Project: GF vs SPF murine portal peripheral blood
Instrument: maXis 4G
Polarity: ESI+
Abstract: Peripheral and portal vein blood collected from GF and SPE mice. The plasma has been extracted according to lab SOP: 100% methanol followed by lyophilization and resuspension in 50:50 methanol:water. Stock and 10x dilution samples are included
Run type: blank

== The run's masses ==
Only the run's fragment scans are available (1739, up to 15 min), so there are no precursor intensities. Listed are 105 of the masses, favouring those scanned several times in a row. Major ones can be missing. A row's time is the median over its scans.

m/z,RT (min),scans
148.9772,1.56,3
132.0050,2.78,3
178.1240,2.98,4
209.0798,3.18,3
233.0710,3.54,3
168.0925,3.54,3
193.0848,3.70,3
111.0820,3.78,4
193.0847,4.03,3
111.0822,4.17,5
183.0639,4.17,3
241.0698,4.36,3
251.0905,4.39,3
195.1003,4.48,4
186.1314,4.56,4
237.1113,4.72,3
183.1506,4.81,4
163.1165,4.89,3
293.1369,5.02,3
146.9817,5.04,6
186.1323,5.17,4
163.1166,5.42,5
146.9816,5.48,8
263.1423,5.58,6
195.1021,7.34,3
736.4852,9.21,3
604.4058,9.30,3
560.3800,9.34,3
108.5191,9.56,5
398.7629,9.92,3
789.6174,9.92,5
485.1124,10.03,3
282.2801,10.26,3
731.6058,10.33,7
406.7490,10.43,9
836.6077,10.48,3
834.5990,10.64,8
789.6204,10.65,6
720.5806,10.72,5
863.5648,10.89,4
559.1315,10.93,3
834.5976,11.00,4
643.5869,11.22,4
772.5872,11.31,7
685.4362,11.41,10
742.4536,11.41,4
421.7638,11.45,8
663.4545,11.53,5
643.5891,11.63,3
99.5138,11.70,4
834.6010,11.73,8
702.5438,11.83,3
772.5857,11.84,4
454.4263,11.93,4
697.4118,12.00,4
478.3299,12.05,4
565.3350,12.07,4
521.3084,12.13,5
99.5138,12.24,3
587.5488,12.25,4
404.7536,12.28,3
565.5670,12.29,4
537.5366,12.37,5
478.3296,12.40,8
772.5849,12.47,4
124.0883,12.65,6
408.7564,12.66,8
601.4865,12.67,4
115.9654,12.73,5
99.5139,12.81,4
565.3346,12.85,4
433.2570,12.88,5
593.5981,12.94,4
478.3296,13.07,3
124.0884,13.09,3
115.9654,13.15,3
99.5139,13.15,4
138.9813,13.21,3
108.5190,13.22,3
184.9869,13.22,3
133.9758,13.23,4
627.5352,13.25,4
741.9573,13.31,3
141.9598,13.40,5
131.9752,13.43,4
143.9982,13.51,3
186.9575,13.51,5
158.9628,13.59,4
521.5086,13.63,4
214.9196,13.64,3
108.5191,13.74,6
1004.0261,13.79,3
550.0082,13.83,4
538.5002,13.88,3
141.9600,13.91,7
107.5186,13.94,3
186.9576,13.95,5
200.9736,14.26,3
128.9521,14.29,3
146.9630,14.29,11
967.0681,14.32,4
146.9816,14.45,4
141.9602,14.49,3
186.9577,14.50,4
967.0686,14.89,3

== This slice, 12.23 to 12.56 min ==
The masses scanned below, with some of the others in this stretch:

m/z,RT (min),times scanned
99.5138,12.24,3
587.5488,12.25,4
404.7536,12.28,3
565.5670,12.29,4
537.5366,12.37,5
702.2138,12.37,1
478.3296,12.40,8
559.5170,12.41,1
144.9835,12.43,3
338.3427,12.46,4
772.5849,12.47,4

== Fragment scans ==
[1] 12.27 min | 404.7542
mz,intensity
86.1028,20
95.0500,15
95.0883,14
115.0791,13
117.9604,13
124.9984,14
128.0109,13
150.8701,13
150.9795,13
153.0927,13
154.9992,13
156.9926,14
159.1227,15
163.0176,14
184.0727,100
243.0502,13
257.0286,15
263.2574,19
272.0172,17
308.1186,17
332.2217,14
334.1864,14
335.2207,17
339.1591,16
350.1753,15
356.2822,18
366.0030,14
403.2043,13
Unknown.

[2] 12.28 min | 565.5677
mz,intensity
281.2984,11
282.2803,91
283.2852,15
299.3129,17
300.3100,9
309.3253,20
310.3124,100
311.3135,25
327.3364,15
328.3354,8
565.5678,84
Tentatively N-[2-(hexadecanoylamino)ethyl]octadecanamide, CCCCCCCCCCCCCCCCCC(=O)NCCNC(=O)CCCCCCCCCCCCCCC or a related isomer (C36H72N2O2, [M+H]+). A better scan would help confirm this. (p = 0.61).
Fragment ions:
m/z 565.5678 C36H73N2O2+ precursor
m/z 310.3124 C20H40NO+
m/z 282.2803 C18H36NO+
m/z 281.2984 C18H37N2+

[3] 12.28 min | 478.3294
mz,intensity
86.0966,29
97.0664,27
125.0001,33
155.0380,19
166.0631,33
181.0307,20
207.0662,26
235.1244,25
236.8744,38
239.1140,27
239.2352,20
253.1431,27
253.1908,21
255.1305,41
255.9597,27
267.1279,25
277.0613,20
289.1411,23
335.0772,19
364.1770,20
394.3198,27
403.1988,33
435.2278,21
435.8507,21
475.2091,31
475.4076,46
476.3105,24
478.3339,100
Best ion formula, uncertain: C24H49NO6P+.

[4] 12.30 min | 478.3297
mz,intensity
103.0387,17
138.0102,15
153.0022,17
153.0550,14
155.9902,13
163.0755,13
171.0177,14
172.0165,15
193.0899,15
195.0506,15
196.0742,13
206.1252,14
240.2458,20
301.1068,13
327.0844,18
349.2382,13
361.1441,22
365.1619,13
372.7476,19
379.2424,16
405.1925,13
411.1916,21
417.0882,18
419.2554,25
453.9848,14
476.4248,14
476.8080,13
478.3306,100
Best ion formula, uncertain: C24H49NO6P+. A better scan would help confirm this.

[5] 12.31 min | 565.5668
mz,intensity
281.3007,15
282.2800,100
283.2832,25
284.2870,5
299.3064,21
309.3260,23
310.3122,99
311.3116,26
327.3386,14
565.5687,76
Likely N-[2-(hexadecanoylamino)ethyl]octadecanamide, CCCCCCCCCCCCCCCCCC(=O)NCCNC(=O)CCCCCCCCCCCCCCC or a close isomer (C36H72N2O2, [M+H]+). A better scan would help confirm this. (p = 0.73).
Fragment ions:
m/z 565.5687 C36H73N2O2+ precursor
m/z 327.3386 C20H43N2O+
m/z 310.3122 C20H40NO+
m/z 299.3064 C18H39N2O+
m/z 282.2800 C18H36NO+

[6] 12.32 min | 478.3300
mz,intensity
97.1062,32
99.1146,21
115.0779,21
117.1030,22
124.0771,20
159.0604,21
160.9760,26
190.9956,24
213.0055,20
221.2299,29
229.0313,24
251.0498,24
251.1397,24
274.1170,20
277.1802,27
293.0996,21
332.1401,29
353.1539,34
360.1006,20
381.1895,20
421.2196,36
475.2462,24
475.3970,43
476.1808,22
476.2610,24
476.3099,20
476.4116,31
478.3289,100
Best ion formula, uncertain: C24H49NO6P+. A better scan would help confirm this.

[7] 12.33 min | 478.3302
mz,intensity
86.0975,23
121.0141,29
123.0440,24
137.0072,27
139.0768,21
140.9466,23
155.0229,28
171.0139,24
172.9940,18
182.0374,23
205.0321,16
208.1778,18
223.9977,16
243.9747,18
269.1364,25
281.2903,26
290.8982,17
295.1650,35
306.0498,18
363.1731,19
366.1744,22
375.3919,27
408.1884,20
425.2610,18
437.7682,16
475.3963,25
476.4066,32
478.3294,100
Best ion formula, uncertain: C24H49NO6P+. A better scan would help confirm this.

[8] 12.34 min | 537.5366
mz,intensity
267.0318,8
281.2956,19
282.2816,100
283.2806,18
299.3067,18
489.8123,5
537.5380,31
Best ion formula, uncertain: C34H69N2O2+. A better scan would help confirm this. (p = 0.74).
Fragment ions:
m/z 537.5380 C34H69N2O2+ precursor
m/z 299.3067 C18H39N2O+
m/z 282.2816 C18H36NO+
m/z 281.2956 C18H37N2+
Chance of each structure for C34H68N2O2 [M+H]+:
N-[2-(hexadecanoylamino)ethyl]hexadecanamide, CCCCCCCCCCCCCCCC(=O)NCCNC(=O)CCCCCCCCCCCCCCC: 0.13
2-hexyl-N-[2-(2-hexyldecanoylamino)ethyl]decanamide, CCCCCCCCC(CCCCCC)C(=O)NCCNC(=O)C(CCCCCC)CCCCCCCC: 0.04
none of these: 0.83

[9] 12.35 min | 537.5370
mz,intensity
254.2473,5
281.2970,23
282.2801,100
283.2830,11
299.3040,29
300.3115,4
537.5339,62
Ranked ion formulas (unconfirmed): C34H69N2O2+ 0.19.

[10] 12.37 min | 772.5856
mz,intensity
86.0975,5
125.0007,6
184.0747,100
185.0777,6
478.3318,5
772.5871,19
Ion formula C43H83NO8P+; adduct and structure open. (p = 1.00).
Fragment ions:
m/z 772.5871 C43H83NO8P+ precursor
m/z 478.3318 C24H49NO6P+
m/z 184.0747 C5H15NO4P+
m/z 125.0007 C2H6O4P+
m/z 86.0975 C5H12N+

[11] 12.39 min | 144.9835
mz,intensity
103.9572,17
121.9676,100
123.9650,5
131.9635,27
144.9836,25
Probably not a sample metabolite as such: chromium adduct ion, CrC2H7NO3+. A better scan would help confirm this. (p = 0.83)

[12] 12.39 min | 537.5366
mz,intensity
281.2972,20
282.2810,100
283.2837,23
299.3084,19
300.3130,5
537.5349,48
Tentatively N-[2-(hexadecanoylamino)ethyl]hexadecanamide, CCCCCCCCCCCCCCCC(=O)NCCNC(=O)CCCCCCCCCCCCCCC or a related isomer (C34H68N2O2, [M+H]+). (p = 0.68). Class: Fatty Acyls.
Fragment ions:
m/z 537.5349 C34H69N2O2+ precursor
m/z 299.3084 C18H39N2O+
m/z 282.2810 C18H36NO+
m/z 281.2972 C18H37N2+

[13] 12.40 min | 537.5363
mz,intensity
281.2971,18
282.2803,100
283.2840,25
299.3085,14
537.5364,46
Tentatively N-[2-(hexadecanoylamino)ethyl]hexadecanamide, CCCCCCCCCCCCCCCC(=O)NCCNC(=O)CCCCCCCCCCCCCCC or a related isomer (C34H68N2O2, [M+H]+). (p = 0.68).
Fragment ions:
m/z 537.5364 C34H69N2O2+ precursor
m/z 299.3085 C18H39N2O+
m/z 282.2803 C18H36NO+
m/z 281.2971 C18H37N2+

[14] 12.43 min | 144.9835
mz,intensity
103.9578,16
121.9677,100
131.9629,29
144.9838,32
Probably not a sample metabolite as such: chromium adduct ion, CrC2H7NO3+. A better scan would help confirm this. (p = 0.81)

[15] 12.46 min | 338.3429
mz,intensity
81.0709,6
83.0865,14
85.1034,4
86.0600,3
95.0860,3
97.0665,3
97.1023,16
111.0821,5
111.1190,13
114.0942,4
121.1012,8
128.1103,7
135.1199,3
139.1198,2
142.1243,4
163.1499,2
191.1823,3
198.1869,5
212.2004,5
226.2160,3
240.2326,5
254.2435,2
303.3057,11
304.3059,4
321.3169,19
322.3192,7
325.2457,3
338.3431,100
Ion C22H44NO+, likely [M+H]+ of C22H43NO; structure open. (p = 0.95).
Fragment ions:
m/z 338.3431 C22H44NO+ precursor
m/z 321.3169 C22H41O+ loss of NH3
m/z 303.3057 C22H39+ loss of H2O + NH3
m/z 240.2326 C15H30NO+ loss of C7H14
m/z 198.1869 C12H24NO+
m/z 163.1499 C12H19+
m/z 142.1243 C8H16NO+
m/z 121.1012 C9H13+
m/z 111.0821 C7H11O+
m/z 97.1023 C7H13+
m/z 95.0860 C7H11+
m/z 86.0600 C4H8NO+
m/z 83.0865 C6H11+
m/z 81.0709 C6H9+

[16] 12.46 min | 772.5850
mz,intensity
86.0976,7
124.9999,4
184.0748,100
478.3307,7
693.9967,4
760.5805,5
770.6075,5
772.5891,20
Ion C43H83NO8P+, likely [M+H]+ of C43H82NO8P; structure open. (p = 0.89). Class: Glycerophospholipids. A better scan would help confirm this.
Fragment ions:
m/z 772.5891 C43H83NO8P+ precursor
m/z 478.3307 C24H49NO6P+
m/z 184.0748 C5H15NO4P+
m/z 124.9999 C2H6O4P+
m/z 86.0976 C5H12N+

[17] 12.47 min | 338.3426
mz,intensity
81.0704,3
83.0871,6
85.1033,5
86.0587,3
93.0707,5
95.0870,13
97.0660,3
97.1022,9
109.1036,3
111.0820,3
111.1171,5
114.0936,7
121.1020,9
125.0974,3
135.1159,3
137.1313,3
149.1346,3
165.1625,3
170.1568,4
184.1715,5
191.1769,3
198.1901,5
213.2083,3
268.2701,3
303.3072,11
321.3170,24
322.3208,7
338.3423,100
Tentatively the lipid FA 22:1 amide (C22H43NO, [M+H]+). (p = 0.70).
Fragment ions:
m/z 338.3423 C22H44NO+ precursor
m/z 321.3170 C22H41O+ loss of NH3
m/z 303.3072 C22H39+ loss of H2O + NH3
m/z 184.1715 C11H22NO+
m/z 125.0974 C8H13O+
m/z 121.1020 C9H13+
m/z 111.1171 C8H15+
m/z 111.0820 C7H11O+
m/z 97.1022 C7H13+
m/z 97.0660 C6H9O+
m/z 95.0870 C7H11+
m/z 93.0707 C7H9+
m/z 81.0704 C6H9+

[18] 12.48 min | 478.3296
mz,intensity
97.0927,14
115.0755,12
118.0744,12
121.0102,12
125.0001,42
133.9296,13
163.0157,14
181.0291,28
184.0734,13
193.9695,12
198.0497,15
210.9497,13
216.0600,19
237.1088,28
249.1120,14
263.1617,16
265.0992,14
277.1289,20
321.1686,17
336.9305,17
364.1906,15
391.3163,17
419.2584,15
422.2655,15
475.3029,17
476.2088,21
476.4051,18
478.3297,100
Best ion formula, uncertain: C24H49NO6P+.

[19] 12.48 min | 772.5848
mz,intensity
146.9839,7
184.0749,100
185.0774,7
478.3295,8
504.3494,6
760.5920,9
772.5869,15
Ion C43H83NO8P+, likely [M+H]+ of C43H82NO8P; structure open. (p = 0.88). Class: Glycerophospholipids. A better scan would help confirm this.
Fragment ions:
m/z 772.5869 C43H83NO8P+ precursor
m/z 504.3494 C26H51NO6P+
m/z 478.3295 C24H49NO6P+
m/z 184.0749 C5H15NO4P+

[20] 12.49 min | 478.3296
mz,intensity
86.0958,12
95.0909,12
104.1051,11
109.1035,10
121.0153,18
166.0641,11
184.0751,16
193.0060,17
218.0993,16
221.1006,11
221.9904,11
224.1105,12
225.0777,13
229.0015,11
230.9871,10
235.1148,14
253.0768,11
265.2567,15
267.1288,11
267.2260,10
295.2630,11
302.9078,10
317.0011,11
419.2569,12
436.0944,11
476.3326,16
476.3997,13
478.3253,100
Best ion formula, uncertain: C24H49NO6P+.

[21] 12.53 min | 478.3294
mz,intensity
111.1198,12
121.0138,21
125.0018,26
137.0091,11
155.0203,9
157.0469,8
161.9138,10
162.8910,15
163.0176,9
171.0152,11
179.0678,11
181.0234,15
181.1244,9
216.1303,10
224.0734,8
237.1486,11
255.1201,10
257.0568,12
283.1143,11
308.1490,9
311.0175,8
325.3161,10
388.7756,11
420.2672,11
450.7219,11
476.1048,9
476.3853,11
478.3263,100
Best ion formula, uncertain: C24H49NO6P+. A better scan would help confirm this.

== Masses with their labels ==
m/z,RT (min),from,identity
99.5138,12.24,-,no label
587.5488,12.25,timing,"probably [M+Na]+ of the molecule that gives 565.5670 (likely N-[2-(hexadecanoylamino)ethyl]octadecanamide or an isomer), usually a lab contaminant"
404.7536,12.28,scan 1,no label
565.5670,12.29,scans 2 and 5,"likely N-[2-(hexadecanoylamino)ethyl]octadecanamide or an isomer, C36H72N2O2 [M+H]+, usually a lab contaminant"
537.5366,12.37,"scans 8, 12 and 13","tentatively N-[2-(hexadecanoylamino)ethyl]hexadecanamide or an isomer, C34H68N2O2 [M+H]+, usually a lab contaminant"
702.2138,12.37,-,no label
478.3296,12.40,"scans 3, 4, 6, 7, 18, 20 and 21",tentatively C24H49NO6P+
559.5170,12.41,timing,"probably [M+Na]+ of the molecule that gives 537.5366 (tentatively N-[2-(hexadecanoylamino)ethyl]hexadecanamide or an isomer), usually a lab contaminant"
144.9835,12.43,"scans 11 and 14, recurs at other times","probably a chromium adduct ion (perhaps background, or a peak's tail)"
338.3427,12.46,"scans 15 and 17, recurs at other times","tentatively FA 22:1 amide, C22H43NO [M+H]+, usually a lab contaminant (perhaps background, or a peak's tail)"
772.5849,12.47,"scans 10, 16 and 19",probably C43H82NO8P [M+H]+

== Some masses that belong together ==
- At 12.29 min, 2 masses probably come from one molecule, likely N-[2-(hexadecanoylamino)ethyl]octadecanamide or an isomer (C36H72N2O2), usually a lab contaminant: 565.5670 [M+H]+ and 587.5488 [M+Na]+.
- At 12.37 min, 2 masses probably come from one molecule, tentatively N-[2-(hexadecanoylamino)ethyl]hexadecanamide or an isomer (C34H68N2O2), usually a lab contaminant: 537.5366 [M+H]+ and 559.5170 [M+Na]+.